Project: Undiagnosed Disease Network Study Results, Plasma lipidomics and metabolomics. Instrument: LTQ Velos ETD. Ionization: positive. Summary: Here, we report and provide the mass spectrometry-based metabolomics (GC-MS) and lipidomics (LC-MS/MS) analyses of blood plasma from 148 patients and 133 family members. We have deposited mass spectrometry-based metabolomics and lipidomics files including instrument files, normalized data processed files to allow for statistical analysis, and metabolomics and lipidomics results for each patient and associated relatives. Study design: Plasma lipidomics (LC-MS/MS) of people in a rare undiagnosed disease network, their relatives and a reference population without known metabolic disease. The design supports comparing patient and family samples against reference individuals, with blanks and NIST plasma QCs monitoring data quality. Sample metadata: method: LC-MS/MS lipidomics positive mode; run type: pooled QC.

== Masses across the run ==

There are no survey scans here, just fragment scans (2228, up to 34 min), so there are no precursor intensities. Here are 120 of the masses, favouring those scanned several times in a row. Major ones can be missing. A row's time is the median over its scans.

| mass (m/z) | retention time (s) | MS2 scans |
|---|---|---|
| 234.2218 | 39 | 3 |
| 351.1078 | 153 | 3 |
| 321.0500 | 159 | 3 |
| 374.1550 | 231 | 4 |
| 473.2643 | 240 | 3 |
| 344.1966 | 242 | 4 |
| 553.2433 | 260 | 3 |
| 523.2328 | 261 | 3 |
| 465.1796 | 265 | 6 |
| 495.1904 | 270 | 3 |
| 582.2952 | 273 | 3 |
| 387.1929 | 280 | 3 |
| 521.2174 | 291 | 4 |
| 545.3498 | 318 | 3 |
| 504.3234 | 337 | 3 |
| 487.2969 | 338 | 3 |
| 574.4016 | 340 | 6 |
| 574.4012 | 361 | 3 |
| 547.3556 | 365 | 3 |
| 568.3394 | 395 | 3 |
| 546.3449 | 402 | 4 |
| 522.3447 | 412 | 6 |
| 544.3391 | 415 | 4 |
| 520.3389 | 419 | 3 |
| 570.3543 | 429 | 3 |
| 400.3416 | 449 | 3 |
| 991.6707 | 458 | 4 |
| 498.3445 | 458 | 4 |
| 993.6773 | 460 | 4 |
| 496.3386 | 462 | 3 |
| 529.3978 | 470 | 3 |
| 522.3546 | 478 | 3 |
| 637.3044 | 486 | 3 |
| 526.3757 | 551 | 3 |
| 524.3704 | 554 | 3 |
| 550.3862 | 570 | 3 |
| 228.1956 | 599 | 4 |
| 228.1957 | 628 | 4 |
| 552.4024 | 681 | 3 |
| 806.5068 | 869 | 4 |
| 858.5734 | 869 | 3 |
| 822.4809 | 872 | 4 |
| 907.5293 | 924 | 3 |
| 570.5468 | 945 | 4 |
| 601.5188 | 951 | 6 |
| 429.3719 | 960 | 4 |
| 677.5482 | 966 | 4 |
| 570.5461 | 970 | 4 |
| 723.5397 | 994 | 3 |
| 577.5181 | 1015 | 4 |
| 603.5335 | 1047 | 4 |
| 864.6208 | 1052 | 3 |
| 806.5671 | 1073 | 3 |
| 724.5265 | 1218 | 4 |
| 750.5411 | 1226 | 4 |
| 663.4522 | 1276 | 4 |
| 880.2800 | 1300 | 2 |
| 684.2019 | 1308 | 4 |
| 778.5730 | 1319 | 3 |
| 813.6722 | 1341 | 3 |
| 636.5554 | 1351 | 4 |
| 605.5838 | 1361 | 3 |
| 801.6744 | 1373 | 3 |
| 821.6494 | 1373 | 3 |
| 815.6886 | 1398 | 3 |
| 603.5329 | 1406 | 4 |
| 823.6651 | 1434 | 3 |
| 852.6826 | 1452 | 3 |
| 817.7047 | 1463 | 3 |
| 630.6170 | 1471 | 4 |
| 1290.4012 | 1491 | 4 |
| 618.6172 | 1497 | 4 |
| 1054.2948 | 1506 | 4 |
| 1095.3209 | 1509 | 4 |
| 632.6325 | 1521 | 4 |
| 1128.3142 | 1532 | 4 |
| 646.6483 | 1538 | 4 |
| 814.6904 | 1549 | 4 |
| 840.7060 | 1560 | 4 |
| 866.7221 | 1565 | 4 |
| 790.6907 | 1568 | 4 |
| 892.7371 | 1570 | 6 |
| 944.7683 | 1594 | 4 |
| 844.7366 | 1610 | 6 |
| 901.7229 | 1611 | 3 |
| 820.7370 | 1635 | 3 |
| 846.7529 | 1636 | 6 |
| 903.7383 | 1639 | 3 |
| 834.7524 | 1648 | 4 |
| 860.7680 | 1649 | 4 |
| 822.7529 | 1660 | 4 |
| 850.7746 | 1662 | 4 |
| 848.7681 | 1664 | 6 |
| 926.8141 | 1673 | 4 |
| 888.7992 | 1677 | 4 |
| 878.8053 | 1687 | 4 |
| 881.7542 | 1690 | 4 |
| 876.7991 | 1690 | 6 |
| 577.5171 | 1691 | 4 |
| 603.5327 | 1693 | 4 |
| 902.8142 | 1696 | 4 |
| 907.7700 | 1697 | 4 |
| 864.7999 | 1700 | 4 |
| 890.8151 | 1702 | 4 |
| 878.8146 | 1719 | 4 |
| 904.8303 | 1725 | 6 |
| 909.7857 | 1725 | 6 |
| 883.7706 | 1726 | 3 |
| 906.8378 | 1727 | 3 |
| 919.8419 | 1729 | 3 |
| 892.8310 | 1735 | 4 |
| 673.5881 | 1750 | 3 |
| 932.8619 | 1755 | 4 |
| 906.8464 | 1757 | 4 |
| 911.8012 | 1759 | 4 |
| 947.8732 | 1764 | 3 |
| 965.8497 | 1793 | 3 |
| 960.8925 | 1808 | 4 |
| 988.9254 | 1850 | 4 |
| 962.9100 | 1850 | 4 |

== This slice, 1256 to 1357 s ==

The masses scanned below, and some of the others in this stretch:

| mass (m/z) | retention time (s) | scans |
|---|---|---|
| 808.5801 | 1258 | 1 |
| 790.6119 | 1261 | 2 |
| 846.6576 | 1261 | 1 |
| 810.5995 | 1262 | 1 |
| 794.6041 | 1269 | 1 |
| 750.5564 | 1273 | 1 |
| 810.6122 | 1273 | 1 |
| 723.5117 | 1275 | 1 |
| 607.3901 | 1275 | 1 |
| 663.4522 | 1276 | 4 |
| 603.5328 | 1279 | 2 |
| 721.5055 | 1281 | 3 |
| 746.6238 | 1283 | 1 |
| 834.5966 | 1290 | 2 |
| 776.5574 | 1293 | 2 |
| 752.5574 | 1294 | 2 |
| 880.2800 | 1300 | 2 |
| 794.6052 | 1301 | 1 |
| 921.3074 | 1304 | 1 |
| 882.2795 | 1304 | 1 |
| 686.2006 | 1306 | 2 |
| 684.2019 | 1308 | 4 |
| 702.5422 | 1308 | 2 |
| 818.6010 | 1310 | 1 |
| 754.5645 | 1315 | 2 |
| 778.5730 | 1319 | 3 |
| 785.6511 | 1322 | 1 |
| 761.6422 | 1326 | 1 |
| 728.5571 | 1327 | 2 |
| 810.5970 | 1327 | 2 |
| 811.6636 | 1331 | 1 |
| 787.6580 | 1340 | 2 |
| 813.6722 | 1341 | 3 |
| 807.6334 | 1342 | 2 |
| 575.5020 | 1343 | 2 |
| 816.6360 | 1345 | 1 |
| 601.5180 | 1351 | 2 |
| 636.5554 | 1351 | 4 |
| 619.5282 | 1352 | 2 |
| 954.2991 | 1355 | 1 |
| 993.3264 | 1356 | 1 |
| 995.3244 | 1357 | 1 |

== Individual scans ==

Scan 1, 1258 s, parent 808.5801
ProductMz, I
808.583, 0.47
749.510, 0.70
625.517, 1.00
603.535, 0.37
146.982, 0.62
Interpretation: Tentative composition C44H84NNaO8P+. Class: Glycerophospholipids.
Assigned peaks: 146.982 C2H5NaO4P+; 603.535 C39H71O4+; 749.510 C41H75NaO8P+; 808.583 C44H84NNaO8P+ precursor

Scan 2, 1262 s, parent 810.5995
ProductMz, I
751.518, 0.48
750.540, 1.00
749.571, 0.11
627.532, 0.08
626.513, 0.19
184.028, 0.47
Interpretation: Probably PC 38:4, C46H84NO8P, as [M+H]+.
Assigned peaks: 184.028 C8H9O3P+•; 627.532 C41H71O4+; 749.571 C44H80NO6P+•; 750.540 C43H77NO7P+

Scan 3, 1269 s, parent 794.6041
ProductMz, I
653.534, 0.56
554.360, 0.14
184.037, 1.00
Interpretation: Tentatively the lipid PC 38:3 (C46H86NO8P, [M+H-H2O]+). This scan alone may not settle the call.
Assigned peaks: 184.037 C4H11NO5P+; 554.360 C30H53NO6P+

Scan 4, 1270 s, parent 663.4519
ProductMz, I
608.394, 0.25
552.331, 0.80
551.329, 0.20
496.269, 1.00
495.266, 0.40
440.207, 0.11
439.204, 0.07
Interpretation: [M+H]+ of C42H63O4P, probably Tris(2,4-di-tert-butylphenyl)phosphate, CC(C)(C)c1ccc(OP(=O)(Oc2ccc(C(C)(C)C)cc2C(C)(C)C)Oc2ccc(C(C)(C)C)cc2C(C)(C)C)c(C(C)(C)C)c1.

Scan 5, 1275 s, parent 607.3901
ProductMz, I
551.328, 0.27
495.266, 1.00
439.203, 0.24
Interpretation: C38H56O4P+; most likely C38H55O4P as [M+H]+. No structure assigned. Class: Organic phosphoric acids and derivatives.
Assigned peaks: 439.203 C26H32O4P+; 495.266 C30H40O4P+; 551.328 C34H48O4P+
Candidates for C38H55O4P [M+H]+, with the chance of each: 0.16 CC(C)(C)c1ccc(OP(=O)(Oc2ccc(C(C)(C)C)cc2C(C)(C)C)Oc2ccc(C(C)(C)C)cc2C(C)(C)C)cc1 (in silico); 0.04 (2-tert-butylphenyl) bis(2,4-ditert-butylphenyl) phosphate, CC(C)(C)c1ccc(OP(=O)(Oc2ccccc2C(C)(C)C)Oc2ccc(C(C)(C)C)cc2C(C)(C)C)c(C(C)(C)C)c1; 0.80 not listed

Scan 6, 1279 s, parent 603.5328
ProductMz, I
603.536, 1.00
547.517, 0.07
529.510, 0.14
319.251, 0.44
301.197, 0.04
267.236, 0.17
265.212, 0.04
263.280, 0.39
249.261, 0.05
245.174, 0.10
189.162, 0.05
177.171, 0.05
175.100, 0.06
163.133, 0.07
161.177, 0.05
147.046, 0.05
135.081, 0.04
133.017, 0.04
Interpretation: Ion formula C39H71O4+; adduct and structure open. This scan alone may not settle the call. Much of the strong signal is not assigned to this ion.

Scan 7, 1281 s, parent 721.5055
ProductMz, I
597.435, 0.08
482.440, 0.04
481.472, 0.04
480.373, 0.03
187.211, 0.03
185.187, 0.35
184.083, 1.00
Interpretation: Tentative composition C38H73O12+. This scan alone may not settle the call. Much of the strong signal is not assigned to this ion.

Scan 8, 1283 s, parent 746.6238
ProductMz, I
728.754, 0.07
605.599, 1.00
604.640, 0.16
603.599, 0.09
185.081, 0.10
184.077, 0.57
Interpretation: Tentative composition C42H86N2O6P+. What was isolated is the M+1 isotope of that ion.

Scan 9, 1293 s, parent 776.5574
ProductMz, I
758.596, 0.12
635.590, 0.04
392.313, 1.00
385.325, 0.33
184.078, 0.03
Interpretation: Ion formula C45H79NO7P+; adduct and structure open. This scan alone may not settle the call.

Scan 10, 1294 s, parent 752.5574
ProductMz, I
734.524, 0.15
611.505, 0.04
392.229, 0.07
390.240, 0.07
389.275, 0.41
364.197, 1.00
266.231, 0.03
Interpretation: Tentative composition C43H79NO7P+. This scan alone may not settle the call.

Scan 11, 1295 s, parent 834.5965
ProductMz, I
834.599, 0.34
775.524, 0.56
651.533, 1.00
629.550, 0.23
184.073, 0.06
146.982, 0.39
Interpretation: Tentative composition C46H86NNaO8P+. Class: Glycerophospholipids.
Assigned peaks: 146.982 C2H5NaO4P+; 629.550 C41H73O4+; 775.524 C43H77NaO8P+; 834.599 C46H86NNaO8P+ precursor

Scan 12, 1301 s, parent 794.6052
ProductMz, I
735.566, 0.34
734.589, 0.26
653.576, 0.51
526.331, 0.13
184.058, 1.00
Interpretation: Tentative composition C46H85NO7P+.

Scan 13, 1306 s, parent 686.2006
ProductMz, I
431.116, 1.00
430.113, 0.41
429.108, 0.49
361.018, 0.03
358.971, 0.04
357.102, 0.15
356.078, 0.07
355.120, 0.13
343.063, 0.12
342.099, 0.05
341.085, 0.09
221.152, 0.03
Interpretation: Likely siloxane background ion. This scan alone may not settle the call.

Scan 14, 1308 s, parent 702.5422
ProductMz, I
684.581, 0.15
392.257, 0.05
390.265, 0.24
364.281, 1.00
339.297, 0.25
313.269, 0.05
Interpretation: Tentative composition C39H77NO7P+. This scan alone may not settle the call.

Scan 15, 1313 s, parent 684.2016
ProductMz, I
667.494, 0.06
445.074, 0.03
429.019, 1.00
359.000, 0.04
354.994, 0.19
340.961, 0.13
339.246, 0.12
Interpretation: Likely siloxane background ion. This scan alone may not settle the call.

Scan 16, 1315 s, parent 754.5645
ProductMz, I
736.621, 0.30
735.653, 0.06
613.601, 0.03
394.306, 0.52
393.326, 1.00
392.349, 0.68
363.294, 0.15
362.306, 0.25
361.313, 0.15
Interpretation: Tentative composition C43H79NO7P+. What was isolated is the M+2 isotope of that ion.

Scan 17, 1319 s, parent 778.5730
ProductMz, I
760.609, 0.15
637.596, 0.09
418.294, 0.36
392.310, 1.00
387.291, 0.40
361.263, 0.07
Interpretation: Ion formula C45H81NO7P+; adduct and structure open. This scan alone may not settle the call.

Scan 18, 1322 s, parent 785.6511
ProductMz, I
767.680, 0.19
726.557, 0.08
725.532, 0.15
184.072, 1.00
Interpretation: Ion formula C45H90N2O6P+; adduct and structure open.

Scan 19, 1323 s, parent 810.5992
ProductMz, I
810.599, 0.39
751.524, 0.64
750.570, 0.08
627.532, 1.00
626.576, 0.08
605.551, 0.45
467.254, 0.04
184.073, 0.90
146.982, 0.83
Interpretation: Tentative composition C44H86NNaO8P+. This scan alone may not settle the call.
Assigned peaks: 146.982 C2H5NaO4P+; 467.254 C23H41NaO6P+; 605.551 C39H73O4+; 751.524 C41H77NaO8P+; 810.599 C44H86NNaO8P+ precursor

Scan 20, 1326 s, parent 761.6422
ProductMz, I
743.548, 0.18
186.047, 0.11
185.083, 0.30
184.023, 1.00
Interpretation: Tentative composition C43H88N2O6P+. What was isolated is the M+2 isotope of that ion.

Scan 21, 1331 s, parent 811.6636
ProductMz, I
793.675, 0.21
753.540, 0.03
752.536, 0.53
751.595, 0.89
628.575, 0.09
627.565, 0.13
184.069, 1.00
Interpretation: Ion formula C47H92N2O6P+; adduct and structure open. This scan alone may not settle the call.

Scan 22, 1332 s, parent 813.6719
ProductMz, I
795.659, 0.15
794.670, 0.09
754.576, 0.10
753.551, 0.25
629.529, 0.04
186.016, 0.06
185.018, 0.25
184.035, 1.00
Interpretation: Tentative composition C47H92N2O6P+. What was isolated is the M+2 isotope of that ion.

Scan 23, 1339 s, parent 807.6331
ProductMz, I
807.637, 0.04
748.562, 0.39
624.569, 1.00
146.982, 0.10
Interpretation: Tentatively the lipid SM 40:2;O2 (C45H89N2O6P, [M+Na]+).
Assigned peaks: 146.982 C2H5NaO4P+; 748.562 C42H80NNaO6P+; 807.637 C45H89N2NaO6P+ precursor

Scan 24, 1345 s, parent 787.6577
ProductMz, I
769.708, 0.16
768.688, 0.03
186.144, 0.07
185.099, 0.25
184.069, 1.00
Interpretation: Tentative composition C45H90N2O6P+. What was isolated is the M+2 isotope of that ion.

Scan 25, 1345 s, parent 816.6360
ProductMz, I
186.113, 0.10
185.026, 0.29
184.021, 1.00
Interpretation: Tentative composition C46H89NO8P+. What was isolated is the M+2 isotope of that ion.

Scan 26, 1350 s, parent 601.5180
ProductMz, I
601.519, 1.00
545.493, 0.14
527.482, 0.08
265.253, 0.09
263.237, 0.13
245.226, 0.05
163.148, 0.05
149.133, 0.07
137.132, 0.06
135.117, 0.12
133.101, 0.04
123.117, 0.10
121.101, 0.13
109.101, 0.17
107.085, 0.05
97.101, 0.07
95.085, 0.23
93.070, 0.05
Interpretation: Tentative composition C39H69O4+.
Assigned peaks: 93.070 C7H9+; 95.085 C7H11+; 97.101 C7H13+; 107.085 C8H11+; 109.101 C8H13+; 121.101 C9H13+; 123.117 C9H15+; 133.101 C10H13+; 135.117 C10H15+; 137.132 C10H17+; 149.133 C11H17+; 163.148 C12H19+; 245.226 C18H29+; 263.237 C18H31O+; 265.253 C18H33O+; 527.482 C36H63O2+; 545.493 C36H65O3+; 601.519 C39H69O4+ precursor

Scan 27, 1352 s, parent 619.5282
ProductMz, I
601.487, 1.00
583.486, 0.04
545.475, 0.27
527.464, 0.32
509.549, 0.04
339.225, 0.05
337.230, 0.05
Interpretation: Ion formula C39H71O5+; adduct and structure open. This scan alone may not settle the call. Much of the strong signal is not assigned to this ion.

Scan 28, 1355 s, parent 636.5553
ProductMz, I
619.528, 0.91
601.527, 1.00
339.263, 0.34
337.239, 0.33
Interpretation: Tentative composition C39H74NO5+.

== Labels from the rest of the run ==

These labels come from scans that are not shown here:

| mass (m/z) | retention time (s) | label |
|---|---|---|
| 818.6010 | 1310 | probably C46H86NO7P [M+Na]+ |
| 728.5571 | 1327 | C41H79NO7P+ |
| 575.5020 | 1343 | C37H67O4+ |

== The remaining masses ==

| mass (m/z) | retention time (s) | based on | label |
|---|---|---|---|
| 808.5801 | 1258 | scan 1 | tentatively C44H84NNaO8P+ |
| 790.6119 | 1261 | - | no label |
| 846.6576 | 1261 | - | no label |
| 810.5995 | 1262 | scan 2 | likely PC 38:4, C46H84NO8P [M+H]+ |
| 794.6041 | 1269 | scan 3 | tentatively PC 38:3, C46H86NO8P [M+H-H2O]+ |
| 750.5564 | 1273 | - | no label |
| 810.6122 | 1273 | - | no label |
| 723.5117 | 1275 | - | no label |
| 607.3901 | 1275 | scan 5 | probably C38H55O4P [M+H]+ |
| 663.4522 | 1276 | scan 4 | likely Tris(2,4-di-tert-butylphenyl)phosphate, C42H63O4P [M+H]+, usually a lab contaminant |
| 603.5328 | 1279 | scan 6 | probably C39H71O4+ (the spectrum may be mixed) |
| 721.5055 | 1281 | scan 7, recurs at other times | tentatively C38H73O12+ (the spectrum may be mixed) (perhaps background, or a peak's tail) |
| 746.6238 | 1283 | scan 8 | perhaps an isotope peak of C42H86N2O6P+ |
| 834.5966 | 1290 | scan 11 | tentatively C46H86NNaO8P+ |
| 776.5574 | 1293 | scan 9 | probably C45H79NO7P+ |
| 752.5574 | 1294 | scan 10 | tentatively C43H79NO7P+ |
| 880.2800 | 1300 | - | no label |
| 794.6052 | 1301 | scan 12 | tentatively C46H85NO7P+ |
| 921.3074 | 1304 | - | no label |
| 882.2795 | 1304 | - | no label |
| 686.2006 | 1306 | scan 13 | probably a siloxane background ion |
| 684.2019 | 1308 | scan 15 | probably a siloxane background ion |
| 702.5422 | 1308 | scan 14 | tentatively C39H77NO7P+ |
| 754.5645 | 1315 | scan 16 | perhaps an isotope peak of C43H79NO7P+ |
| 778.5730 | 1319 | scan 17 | probably C45H81NO7P+ |
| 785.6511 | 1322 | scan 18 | probably C45H90N2O6P+ |
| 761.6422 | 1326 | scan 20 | perhaps an isotope peak of C43H88N2O6P+ |
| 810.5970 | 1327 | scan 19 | tentatively C44H86NNaO8P+ |
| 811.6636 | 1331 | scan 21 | probably C47H92N2O6P+ |
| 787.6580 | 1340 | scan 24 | perhaps an isotope peak of C45H90N2O6P+ |
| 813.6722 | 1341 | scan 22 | perhaps an isotope peak of C47H92N2O6P+ |
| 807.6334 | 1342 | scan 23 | tentatively SM 40:2;O2, C45H89N2O6P [M+Na]+ |
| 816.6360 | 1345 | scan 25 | perhaps an isotope peak of C46H89NO8P+ |
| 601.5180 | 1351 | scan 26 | tentatively C39H69O4+ |
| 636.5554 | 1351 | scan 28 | tentatively C39H74NO5+ |
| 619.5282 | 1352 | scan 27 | probably C39H71O5+ (the spectrum may be mixed) |
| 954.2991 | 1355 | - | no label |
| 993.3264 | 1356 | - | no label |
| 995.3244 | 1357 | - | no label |